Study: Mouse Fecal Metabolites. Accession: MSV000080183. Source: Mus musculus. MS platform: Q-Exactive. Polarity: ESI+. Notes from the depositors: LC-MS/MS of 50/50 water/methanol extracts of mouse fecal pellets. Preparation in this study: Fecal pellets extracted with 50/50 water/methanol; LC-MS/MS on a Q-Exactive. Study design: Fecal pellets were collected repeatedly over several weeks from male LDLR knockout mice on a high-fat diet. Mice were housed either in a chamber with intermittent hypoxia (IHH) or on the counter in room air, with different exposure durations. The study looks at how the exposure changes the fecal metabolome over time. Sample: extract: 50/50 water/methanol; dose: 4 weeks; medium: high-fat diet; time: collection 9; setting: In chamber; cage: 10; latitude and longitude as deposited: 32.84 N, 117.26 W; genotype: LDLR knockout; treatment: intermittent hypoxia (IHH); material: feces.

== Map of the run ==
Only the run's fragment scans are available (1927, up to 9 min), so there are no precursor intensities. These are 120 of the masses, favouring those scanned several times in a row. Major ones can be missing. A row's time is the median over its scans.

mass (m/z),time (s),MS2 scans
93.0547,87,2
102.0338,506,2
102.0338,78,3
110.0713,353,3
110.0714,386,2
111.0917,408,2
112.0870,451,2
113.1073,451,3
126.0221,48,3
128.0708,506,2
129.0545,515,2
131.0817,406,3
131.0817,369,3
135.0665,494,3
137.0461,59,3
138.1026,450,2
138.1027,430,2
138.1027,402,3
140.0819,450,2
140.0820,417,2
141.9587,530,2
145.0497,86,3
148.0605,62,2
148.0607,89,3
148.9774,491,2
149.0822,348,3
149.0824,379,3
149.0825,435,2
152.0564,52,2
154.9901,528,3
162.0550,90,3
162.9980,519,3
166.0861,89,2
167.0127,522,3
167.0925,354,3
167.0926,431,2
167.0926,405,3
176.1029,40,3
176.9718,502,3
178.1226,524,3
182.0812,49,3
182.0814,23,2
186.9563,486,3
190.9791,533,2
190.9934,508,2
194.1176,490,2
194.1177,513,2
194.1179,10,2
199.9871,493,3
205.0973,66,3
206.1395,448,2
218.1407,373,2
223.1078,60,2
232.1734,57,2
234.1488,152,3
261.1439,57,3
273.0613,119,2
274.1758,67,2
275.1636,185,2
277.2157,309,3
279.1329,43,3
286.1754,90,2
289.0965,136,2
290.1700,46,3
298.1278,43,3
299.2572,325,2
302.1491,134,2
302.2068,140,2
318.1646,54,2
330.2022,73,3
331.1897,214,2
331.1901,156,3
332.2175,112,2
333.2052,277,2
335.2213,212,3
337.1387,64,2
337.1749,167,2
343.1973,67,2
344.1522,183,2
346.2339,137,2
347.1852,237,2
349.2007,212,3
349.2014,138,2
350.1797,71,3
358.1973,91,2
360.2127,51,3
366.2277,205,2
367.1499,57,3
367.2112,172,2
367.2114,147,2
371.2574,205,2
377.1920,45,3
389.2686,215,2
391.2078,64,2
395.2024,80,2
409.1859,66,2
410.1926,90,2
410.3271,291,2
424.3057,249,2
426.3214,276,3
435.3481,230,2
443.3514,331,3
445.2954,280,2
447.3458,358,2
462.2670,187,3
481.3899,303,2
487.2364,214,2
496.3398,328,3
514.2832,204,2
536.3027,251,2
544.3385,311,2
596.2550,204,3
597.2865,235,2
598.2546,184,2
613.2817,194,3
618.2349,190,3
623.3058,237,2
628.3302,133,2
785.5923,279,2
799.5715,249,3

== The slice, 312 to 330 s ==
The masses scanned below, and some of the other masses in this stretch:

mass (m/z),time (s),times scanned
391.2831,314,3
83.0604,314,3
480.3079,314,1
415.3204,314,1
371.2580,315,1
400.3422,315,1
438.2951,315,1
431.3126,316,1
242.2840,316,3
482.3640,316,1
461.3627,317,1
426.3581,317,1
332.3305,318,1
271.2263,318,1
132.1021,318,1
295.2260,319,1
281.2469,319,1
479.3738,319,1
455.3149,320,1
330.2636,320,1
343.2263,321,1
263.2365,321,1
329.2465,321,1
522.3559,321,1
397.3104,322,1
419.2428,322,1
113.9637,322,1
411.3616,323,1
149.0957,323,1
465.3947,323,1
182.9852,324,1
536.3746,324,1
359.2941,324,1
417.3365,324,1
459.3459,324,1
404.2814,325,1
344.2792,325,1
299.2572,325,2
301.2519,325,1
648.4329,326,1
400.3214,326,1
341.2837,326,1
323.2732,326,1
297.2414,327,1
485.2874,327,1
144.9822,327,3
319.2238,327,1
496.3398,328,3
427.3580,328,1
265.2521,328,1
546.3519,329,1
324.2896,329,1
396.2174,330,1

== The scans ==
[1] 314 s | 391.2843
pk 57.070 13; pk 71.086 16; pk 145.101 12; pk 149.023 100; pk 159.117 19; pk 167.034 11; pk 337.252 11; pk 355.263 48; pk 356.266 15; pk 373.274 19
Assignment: Ion formula C24H39O4+; adduct and structure open. Confidence 1.00. Class: Steroids and steroid derivatives.
Peak formulas, by exact mass: m/z 57.070 C4H9+; m/z 71.086 C5H11+; m/z 145.101 C11H13+; m/z 149.023 C8H5O3+; m/z 159.117 C12H15+; m/z 167.034 C8H7O4+; m/z 337.252 C24H33O+; m/z 355.263 C24H35O2+; m/z 373.274 C24H37O3+

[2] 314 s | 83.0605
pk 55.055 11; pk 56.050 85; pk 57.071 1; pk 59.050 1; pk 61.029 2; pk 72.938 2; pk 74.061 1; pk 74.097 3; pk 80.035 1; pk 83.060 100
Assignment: Ion C4H7N2+, likely [M+H]+ of C4H6N2; structure open. Confidence 0.97.
Peak formulas, by exact mass: m/z 56.050 C3H6N+; m/z 83.060 C4H7N2+ precursor
Chance of each structure for C4H6N2 [M+H]+: Fomepizole, Cc1cn[nH]c1 (0.38); 4-methylimidazole, Cc1cnc[nH]1 (0.07); something else (0.55)

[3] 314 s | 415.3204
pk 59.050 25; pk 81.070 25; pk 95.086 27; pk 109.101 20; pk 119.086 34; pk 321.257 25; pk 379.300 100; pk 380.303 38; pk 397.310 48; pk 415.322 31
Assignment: Ion formula probably C27H43O3+. Confidence 0.89.
Peak formulas, by exact mass: m/z 59.050 C3H7O+; m/z 81.070 C6H9+; m/z 95.086 C7H11+; m/z 109.101 C8H13+; m/z 119.086 C9H11+; m/z 321.257 C24H33+; m/z 379.300 C27H39O+; m/z 397.310 C27H41O2+; m/z 415.322 C27H43O3+ precursor
Chance of each structure for C27H42O3 [M+H]+: CC(C=CCC(C)(C)O)C1CCC2C3=CC=C4CC(O)CC(O)C4(C)C3CCC21C (0.07); CC(C=CCC(C)(C)O)C1CCC2C3C(=O)C=C4CC(O)CCC4(C)C3CCC12C (0.04); CC1=C(C=CC2=CCCC3(C)C2CCC3C(C)CCCC(C)(C)O)CC(O)CC1=O (0.04); something else (0.85)

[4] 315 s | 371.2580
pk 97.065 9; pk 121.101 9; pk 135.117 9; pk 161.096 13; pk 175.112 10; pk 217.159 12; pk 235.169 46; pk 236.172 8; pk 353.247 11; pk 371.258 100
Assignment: Likely 3-oxochola-4,6-dien-24-oate, CC(CCC(=O)O)C1CCC2C3C=CC4=CC(=O)CCC4(C)C3CCC12C (C24H34O3, [M+H]+). Confidence 0.86. Class: Steroids and steroid derivatives.
Peak formulas, by exact mass: m/z 97.065 C6H9O+; m/z 121.101 C9H13+; m/z 135.117 C10H15+; m/z 161.096 C11H13O+; m/z 175.112 C12H15O+; m/z 217.159 C15H21O+; m/z 235.169 C15H23O2+; m/z 353.247 C24H33O2+; m/z 371.258 C24H35O3+ precursor
Chance of each structure for C24H34O3 [M+H]+: 3-oxochola-4,6-dien-24-oate, CC(CCC(=O)O)C1CCC2C3C=CC4=CC(=O)CCC4(C)C3CCC12C (0.86); C=CCC1CC2=CC(=O)CCC2(C)C2CCC3(C)C(CC(=O)O)CCC3C12 (0.03); something else (0.11)

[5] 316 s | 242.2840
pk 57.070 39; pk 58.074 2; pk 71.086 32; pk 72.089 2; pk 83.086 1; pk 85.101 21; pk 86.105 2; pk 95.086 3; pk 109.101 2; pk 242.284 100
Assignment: Ion formula C16H36N+; adduct and structure open. Confidence 1.00. Class: Organonitrogen compounds.
Peak formulas, by exact mass: m/z 57.070 C4H9+; m/z 71.086 C5H11+; m/z 85.101 C6H13+; m/z 242.284 C16H36N+ precursor

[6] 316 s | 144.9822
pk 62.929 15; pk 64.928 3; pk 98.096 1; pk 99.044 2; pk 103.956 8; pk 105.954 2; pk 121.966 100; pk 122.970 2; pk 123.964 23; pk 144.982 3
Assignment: Reads as inorganic or metal-containing ion. Confidence 0.80.

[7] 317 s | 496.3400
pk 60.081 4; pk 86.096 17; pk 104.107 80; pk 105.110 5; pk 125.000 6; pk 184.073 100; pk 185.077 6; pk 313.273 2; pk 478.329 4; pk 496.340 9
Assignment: [M+H]+ of LPC 16:0, C24H50NO7P (rule-based lipid annotation). Branching and the place of the chain on the backbone are not determined.
Peak formulas, by exact mass: m/z 60.081 C3H10N+; m/z 86.096 C5H12N+; m/z 104.107 C5H14NO+; m/z 125.000 C2H6O4P+; m/z 184.073 C5H15NO4P+; m/z 496.340 C24H51NO7P+ precursor

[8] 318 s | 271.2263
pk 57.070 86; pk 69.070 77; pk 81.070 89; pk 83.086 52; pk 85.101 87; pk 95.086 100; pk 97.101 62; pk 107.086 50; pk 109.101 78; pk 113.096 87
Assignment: Ion C16H31O3+, likely [M+H]+ of C16H30O3; structure open. Confidence 0.90.
Peak formulas, by exact mass: m/z 57.070 C4H9+; m/z 69.070 C5H9+; m/z 81.070 C6H9+; m/z 83.086 C6H11+; m/z 85.101 C6H13+; m/z 95.086 C7H11+; m/z 97.101 C7H13+; m/z 107.086 C8H11+; m/z 109.101 C8H13+; m/z 113.096 C7H13O+

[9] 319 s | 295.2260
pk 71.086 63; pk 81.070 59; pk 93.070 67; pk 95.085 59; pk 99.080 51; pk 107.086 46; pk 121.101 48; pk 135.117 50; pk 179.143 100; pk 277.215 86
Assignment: Ion C18H31O3+, likely [M+H]+ of C18H30O3; structure open. Confidence 0.97. Class: Fatty Acyls.
Peak formulas, by exact mass: m/z 71.086 C5H11+; m/z 81.070 C6H9+; m/z 93.070 C7H9+; m/z 95.085 C7H11+; m/z 99.080 C6H11O+; m/z 107.086 C8H11+; m/z 121.101 C9H13+; m/z 135.117 C10H15+; m/z 179.143 C12H19O+; m/z 277.215 C18H29O2+

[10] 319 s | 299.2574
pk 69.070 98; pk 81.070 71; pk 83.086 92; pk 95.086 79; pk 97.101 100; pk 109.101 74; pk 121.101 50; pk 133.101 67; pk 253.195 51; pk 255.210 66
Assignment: Ion formula C18H35O3+; adduct and structure open. Confidence 1.00.
Peak formulas, by exact mass: m/z 69.070 C5H9+; m/z 81.070 C6H9+; m/z 83.086 C6H11+; m/z 95.086 C7H11+; m/z 97.101 C7H13+; m/z 109.101 C8H13+; m/z 121.101 C9H13+; m/z 133.101 C10H13+

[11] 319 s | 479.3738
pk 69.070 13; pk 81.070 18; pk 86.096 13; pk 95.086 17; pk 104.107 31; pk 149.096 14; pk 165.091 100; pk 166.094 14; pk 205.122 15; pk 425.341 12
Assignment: Precursor loses 3 H2O to 425.341. Fragments with one fitting formula: 104.107 C5H14NO+, 95.086 C7H11+, 86.096 C5H12N+, 81.070 C6H9+, 69.070 C5H9+. Commonly read as 104.107 (choline), though other structures fit. Formula: undetermined. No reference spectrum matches.

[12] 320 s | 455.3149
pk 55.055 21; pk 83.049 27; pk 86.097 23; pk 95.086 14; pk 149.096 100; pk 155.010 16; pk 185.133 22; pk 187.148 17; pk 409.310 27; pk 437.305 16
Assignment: Precursor loses H2O to 437.305, CH2O2 to 409.310. Fragments with one fitting formula: 95.086 C7H11+, 86.097 C5H12N+, 55.055 C4H7+. Commonly read as 86.097 (leucine or isoleucine immonium), though other structures fit. Formula: undetermined. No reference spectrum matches.

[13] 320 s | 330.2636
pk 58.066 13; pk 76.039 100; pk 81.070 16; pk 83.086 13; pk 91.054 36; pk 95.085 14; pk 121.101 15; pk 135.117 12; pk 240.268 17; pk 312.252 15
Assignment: Level 3: C18H35NO4 | [M+H]+ | 3-hydroxyhexadecanoyl glycine or isomer | CCCCCCCCCCCCCC(O)CC(=O)NCC(=O)O The spectrum does not place double bonds or branches. Class: Organic acids and derivatives > Carboxylic acids and derivatives.
Peak formulas, by exact mass: m/z 76.039 C2H6NO2+; m/z 81.070 C6H9+; m/z 83.086 C6H11+; m/z 95.085 C7H11+; m/z 121.101 C9H13+; m/z 135.117 C10H15+; m/z 312.252 C18H34NO3+

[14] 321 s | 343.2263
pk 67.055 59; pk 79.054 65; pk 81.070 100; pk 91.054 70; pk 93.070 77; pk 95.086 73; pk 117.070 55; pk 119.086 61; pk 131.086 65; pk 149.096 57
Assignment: Ion formula C22H31O3+; adduct and structure open. Confidence 1.00.
Peak formulas, by exact mass: m/z 67.055 C5H7+; m/z 79.054 C6H7+; m/z 81.070 C6H9+; m/z 91.054 C7H7+; m/z 93.070 C7H9+; m/z 95.086 C7H11+; m/z 117.070 C9H9+; m/z 119.086 C9H11+; m/z 131.086 C10H11+; m/z 149.096 C10H13O+

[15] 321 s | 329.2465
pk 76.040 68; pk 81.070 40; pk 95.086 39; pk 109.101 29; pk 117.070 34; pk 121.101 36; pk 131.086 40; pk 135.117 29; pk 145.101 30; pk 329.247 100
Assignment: Ion formula C22H33O2+; adduct and structure open. Confidence 1.00.
Peak formulas, by exact mass: m/z 81.070 C6H9+; m/z 95.086 C7H11+; m/z 109.101 C8H13+; m/z 117.070 C9H9+; m/z 121.101 C9H13+; m/z 131.086 C10H11+; m/z 135.117 C10H15+; m/z 145.101 C11H13+; m/z 329.247 C22H33O2+ precursor

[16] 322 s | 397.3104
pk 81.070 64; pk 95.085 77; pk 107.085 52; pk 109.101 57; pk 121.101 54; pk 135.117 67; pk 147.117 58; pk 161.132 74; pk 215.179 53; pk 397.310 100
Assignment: Ion formula C27H41O2+; adduct and structure open. Confidence 1.00. Class: Steroids and steroid derivatives.
Peak formulas, by exact mass: m/z 81.070 C6H9+; m/z 95.085 C7H11+; m/z 107.085 C8H11+; m/z 109.101 C8H13+; m/z 121.101 C9H13+; m/z 135.117 C10H15+; m/z 147.117 C11H15+; m/z 161.132 C12H17+; m/z 215.179 C16H23+; m/z 397.310 C27H41O2+ precursor

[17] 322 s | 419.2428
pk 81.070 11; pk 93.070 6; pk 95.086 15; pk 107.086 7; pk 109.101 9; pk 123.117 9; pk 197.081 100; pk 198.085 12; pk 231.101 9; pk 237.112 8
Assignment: Ion C24H35O6+, likely [M+H]+ of C24H34O6; structure open. Confidence 0.84. Class: Prenol lipids.
Peak formulas, by exact mass: m/z 81.070 C6H9+; m/z 93.070 C7H9+; m/z 95.086 C7H11+; m/z 107.086 C8H11+; m/z 109.101 C8H13+; m/z 123.117 C9H15+; m/z 197.081 C10H13O4+; m/z 231.101 C14H15O3+; m/z 237.112 C13H17O4+
Chance of each structure for C24H34O6 [M+H]+: COC1=C(OC)C(=O)C(CC=C(C)CCC=C(C)CCCC(C)C(=O)O)=C(C)C1=O (in silico) (0.11); something else (0.89)

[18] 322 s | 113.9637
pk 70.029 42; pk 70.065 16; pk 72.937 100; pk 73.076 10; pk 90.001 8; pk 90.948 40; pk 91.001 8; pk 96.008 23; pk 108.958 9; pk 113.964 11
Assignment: Likely iron adduct ion: FeC2H4NO+. A better scan would help confirm this. Confidence 0.95.

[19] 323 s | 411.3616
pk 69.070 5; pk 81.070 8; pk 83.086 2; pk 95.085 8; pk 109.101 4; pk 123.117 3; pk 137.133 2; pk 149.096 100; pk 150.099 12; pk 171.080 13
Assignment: Ion C29H47O+, likely [M+H]+ of C29H46O; structure open. Confidence 0.81. Class: Prenol lipids.
Peak formulas, by exact mass: m/z 69.070 C5H9+; m/z 81.070 C6H9+; m/z 95.085 C7H11+; m/z 109.101 C8H13+; m/z 149.096 C10H13O+; m/z 171.080 C12H11O+
Chance of each structure for C29H46O [M+H]+: CC(C)=CCCC(C)CCCC(C)=CCCC1(C)CCc2cc(C)c(C)c(C)c2O1 (0.13); CC(C)=CCCC(C)=CCCC(C)CCCC1(C)CCc2c(C)cc(C)c(C)c2O1 (in silico) (0.07); something else (0.80)

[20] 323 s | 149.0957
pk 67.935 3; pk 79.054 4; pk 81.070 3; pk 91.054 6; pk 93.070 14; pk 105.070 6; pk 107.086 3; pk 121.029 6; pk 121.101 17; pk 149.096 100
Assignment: Ion formula C10H13O+; adduct and structure open. Confidence 1.00.
Peak formulas, by exact mass: m/z 79.054 C6H7+; m/z 81.070 C6H9+; m/z 91.054 C7H7+; m/z 93.070 C7H9+; m/z 105.070 C8H9+; m/z 107.086 C8H11+; m/z 121.101 C9H13+; m/z 149.096 C10H13O+ precursor
Chance of each structure for C10H12O [M+H]+: Mesitaldehyde, Cc1cc(C)c(C=O)c(C)c1 (0.09); Cuminaldehyde, CC(C)c1ccc(C=O)cc1 (0.03); 2,4,5-trimethylbenzaldehyde, Cc1cc(C)c(C=O)cc1C (0.03); something else (0.85)

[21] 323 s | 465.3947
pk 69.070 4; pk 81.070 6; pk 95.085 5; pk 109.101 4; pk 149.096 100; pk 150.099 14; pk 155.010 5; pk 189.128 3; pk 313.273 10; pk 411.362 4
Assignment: Fragments with one fitting formula: 81.070 C6H9+. Tentative formulas, best first: C29H53O4+, score 0.37. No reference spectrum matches.

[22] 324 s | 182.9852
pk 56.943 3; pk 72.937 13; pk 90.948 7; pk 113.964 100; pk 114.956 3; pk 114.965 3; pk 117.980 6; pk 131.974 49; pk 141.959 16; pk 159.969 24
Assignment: Reads as inorganic or metal-containing ion. Confidence 0.80.

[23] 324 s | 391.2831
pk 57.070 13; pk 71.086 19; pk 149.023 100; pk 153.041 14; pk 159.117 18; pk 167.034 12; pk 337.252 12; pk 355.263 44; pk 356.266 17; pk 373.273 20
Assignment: Ion formula C24H39O4+; adduct and structure open. A better scan would help confirm this. Confidence 0.98.
Peak formulas, by exact mass: m/z 57.070 C4H9+; m/z 71.086 C5H11+; m/z 149.023 C8H5O3+; m/z 159.117 C12H15+; m/z 167.034 C8H7O4+; m/z 337.252 C24H33O+; m/z 355.263 C24H35O2+; m/z 373.273 C24H37O3+

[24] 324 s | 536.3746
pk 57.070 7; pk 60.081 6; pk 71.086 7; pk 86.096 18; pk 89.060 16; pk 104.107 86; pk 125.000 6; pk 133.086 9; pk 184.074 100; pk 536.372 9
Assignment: A weak lead: LPC 19:1, C27H54NO7P, [M+H]+. A better scan would help confirm this. Confidence 0.59.
Peak formulas, by exact mass: m/z 57.070 C4H9+; m/z 60.081 C3H10N+; m/z 71.086 C5H11+; m/z 86.096 C5H12N+; m/z 104.107 C5H14NO+; m/z 125.000 C2H6O4P+; m/z 184.074 C5H15NO4P+; m/z 536.372 C27H55NO7P+ precursor

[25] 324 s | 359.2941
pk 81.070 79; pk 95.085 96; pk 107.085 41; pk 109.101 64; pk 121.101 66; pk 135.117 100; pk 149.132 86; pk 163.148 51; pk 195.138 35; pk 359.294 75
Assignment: Ion formula C24H39O2+; adduct and structure open. Confidence 1.00. Class: Steroids and steroid derivatives.
Peak formulas, by exact mass: m/z 81.070 C6H9+; m/z 95.085 C7H11+; m/z 107.085 C8H11+; m/z 109.101 C8H13+; m/z 121.101 C9H13+; m/z 135.117 C10H15+; m/z 149.132 C11H17+; m/z 163.148 C12H19+; m/z 195.138 C12H19O2+; m/z 359.294 C24H39O2+ precursor

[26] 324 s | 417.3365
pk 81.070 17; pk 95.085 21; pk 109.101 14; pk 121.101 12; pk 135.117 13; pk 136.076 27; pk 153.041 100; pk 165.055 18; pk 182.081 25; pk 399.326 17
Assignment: Ion formula C27H45O3+; adduct and structure open.

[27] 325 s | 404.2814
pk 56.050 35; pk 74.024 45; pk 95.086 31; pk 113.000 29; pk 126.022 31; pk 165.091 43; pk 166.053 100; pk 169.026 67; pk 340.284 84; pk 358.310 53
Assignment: Ion C21H42NO4S+, likely [M+H]+ of C21H41NO4S; structure open. Confidence 0.96. Class: Carboxylic acids and derivatives.
Peak formulas, by exact mass: m/z 56.050 C3H6N+; m/z 74.024 C2H4NO2+; m/z 95.086 C7H11+; m/z 126.022 C2H8NO3S+; m/z 165.091 C10H13O2+; m/z 166.053 C5H12NO3S+; m/z 340.284 C20H38NO3+
Chance of each structure for C21H41NO4S [M+H]+: 2-(hexadecanoylamino)-4-methylsulfinylbutanoic acid, CCCCCCCCCCCCCCCC(=O)NC(CCS(C)=O)C(=O)O (in silico) (0.15); something else (0.85)

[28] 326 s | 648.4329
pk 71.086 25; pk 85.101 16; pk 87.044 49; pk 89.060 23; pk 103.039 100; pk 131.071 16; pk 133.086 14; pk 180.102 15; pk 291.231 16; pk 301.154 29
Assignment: Ion formula C33H62NO11+; adduct and structure open. Confidence 1.00. Class: Phenol ethers.
Peak formulas, by exact mass: m/z 71.086 C5H11+; m/z 85.101 C6H13+; m/z 87.044 C4H7O2+; m/z 89.060 C4H9O2+; m/z 103.039 C4H7O3+; m/z 131.071 C6H11O3+; m/z 133.086 C6H13O3+; m/z 180.102 C10H14NO2+; m/z 291.231 C19H31O2+; m/z 301.154 C14H23NO6+•

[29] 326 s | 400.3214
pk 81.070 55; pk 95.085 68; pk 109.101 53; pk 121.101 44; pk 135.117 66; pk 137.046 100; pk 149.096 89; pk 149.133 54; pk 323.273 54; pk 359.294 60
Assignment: Ion formula probably C26H42NO2+. Confidence 0.58.
Peak formulas, by exact mass: m/z 81.070 C6H9+; m/z 95.085 C7H11+; m/z 109.101 C8H13+; m/z 121.101 C9H13+; m/z 135.117 C10H15+; m/z 137.046 C7H7NO2+•; m/z 149.096 C10H13O+; m/z 149.133 C11H17+; m/z 323.273 C24H35+; m/z 359.294 C24H39O2+

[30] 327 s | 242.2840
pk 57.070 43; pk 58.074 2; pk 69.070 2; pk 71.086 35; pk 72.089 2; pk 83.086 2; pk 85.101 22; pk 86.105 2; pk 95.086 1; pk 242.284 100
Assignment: Ion formula C16H36N+; adduct and structure open. Confidence 1.00. Class: Organonitrogen compounds.
Peak formulas, by exact mass: m/z 57.070 C4H9+; m/z 69.070 C5H9+; m/z 71.086 C5H11+; m/z 83.086 C6H11+; m/z 85.101 C6H13+; m/z 242.284 C16H36N+ precursor

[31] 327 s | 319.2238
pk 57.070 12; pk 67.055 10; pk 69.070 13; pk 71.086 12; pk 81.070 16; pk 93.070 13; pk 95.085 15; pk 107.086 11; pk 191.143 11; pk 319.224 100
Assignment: Ion formula C18H32NaO3+; adduct and structure open. This ion alone may not settle the call. Confidence 0.98.
Peak formulas, by exact mass: m/z 57.070 C4H9+; m/z 67.055 C5H7+; m/z 69.070 C5H9+; m/z 71.086 C5H11+; m/z 81.070 C6H9+; m/z 93.070 C7H9+; m/z 95.085 C7H11+; m/z 107.086 C8H11+; m/z 191.143 C13H19O+; m/z 319.224 C18H32NaO3+ precursor

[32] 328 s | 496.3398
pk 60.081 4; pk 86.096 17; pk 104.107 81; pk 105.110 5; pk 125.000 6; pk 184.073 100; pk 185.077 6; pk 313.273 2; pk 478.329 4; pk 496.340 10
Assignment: lysophosphatidylcholine; LPC 16:0; C24H50NO7P; [M+H]+. Branching and the place of the chain on the backbone are not determined.
Peak formulas, by exact mass: m/z 60.081 C3H10N+; m/z 86.096 C5H12N+; m/z 104.107 C5H14NO+; m/z 125.000 C2H6O4P+; m/z 184.073 C5H15NO4P+; m/z 496.340 C24H51NO7P+ precursor

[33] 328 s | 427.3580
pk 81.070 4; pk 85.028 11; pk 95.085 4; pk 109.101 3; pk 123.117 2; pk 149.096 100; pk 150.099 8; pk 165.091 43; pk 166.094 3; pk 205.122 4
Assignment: Ion formula C29H47O2+; adduct and structure open. Confidence 0.99. Class: Prenol lipids.
Peak formulas, by exact mass: m/z 81.070 C6H9+; m/z 85.028 C4H5O2+; m/z 95.085 C7H11+; m/z 149.096 C10H13O+; m/z 165.091 C10H13O2+
Chance of each structure for C29H46O2 [M+H]+: CC(C)=CCCC(C)=CCCC(C)CCCC1(C)CCc2c(C)c(O)c(C)c(C)c2O1 (0.40); CC(C)=CCCC(C)=CCCC(C)=CCCC(C)CCc1c(C)c(O)c(C)c(C)c1O (0.14); something else (0.46)

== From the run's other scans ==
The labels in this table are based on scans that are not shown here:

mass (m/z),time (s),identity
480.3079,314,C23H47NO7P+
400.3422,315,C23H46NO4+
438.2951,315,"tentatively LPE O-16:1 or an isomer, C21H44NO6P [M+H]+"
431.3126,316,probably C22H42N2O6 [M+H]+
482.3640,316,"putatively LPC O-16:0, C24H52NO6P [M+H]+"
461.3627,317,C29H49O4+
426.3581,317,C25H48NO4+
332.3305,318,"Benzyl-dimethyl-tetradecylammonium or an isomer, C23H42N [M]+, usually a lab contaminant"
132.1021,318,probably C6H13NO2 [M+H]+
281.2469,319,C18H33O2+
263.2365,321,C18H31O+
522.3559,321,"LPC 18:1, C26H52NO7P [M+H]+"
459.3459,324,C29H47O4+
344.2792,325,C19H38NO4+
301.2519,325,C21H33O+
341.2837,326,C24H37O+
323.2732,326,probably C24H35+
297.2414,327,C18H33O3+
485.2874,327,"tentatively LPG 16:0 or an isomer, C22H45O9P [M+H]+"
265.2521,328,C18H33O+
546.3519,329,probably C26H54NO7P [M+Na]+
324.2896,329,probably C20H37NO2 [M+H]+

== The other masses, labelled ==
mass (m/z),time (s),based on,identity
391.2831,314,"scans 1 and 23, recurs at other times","C24H39O4+ (perhaps background, or a peak's tail)"
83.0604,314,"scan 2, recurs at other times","probably C4H6N2 [M+H]+ (perhaps background, or a peak's tail)"
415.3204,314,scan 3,tentatively C27H43O3+
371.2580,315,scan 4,"likely 3-oxochola-4,6-dien-24-oate, C24H34O3 [M+H]+"
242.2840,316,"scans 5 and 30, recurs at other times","C16H36N+ (perhaps background, or a peak's tail)"
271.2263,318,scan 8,probably C16H30O3 [M+H]+
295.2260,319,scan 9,probably C18H30O3 [M+H]+
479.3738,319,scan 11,unassigned
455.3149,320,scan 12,unassigned
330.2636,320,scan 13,"tentatively 3-hydroxyhexadecanoyl glycine or an isomer, C18H35NO4 [M+H]+"
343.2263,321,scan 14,C22H31O3+
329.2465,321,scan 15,C22H33O2+
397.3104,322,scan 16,C27H41O2+
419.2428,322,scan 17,probably C24H34O6 [M+H]+
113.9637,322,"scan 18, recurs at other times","probably an iron adduct ion (perhaps background, or a peak's tail)"
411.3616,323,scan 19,probably C29H46O [M+H]+
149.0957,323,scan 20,C10H13O+
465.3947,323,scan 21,unassigned
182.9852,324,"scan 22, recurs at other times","probably an inorganic or metal-containing ion (perhaps background, or a peak's tail)"
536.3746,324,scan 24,"tentatively LPC 19:1, C27H54NO7P [M+H]+"
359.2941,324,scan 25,C24H39O2+
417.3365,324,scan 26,probably C27H45O3+
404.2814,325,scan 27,probably C21H41NO4S [M+H]+
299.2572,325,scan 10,C18H35O3+
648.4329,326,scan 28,C33H62NO11+
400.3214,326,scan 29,tentatively C26H42NO2+
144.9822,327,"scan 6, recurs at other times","probably an inorganic or metal-containing ion (perhaps background, or a peak's tail)"
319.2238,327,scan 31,probably C18H32NaO3+
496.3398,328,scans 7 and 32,"LPC 16:0, C24H50NO7P [M+H]+"
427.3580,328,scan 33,C29H47O2+
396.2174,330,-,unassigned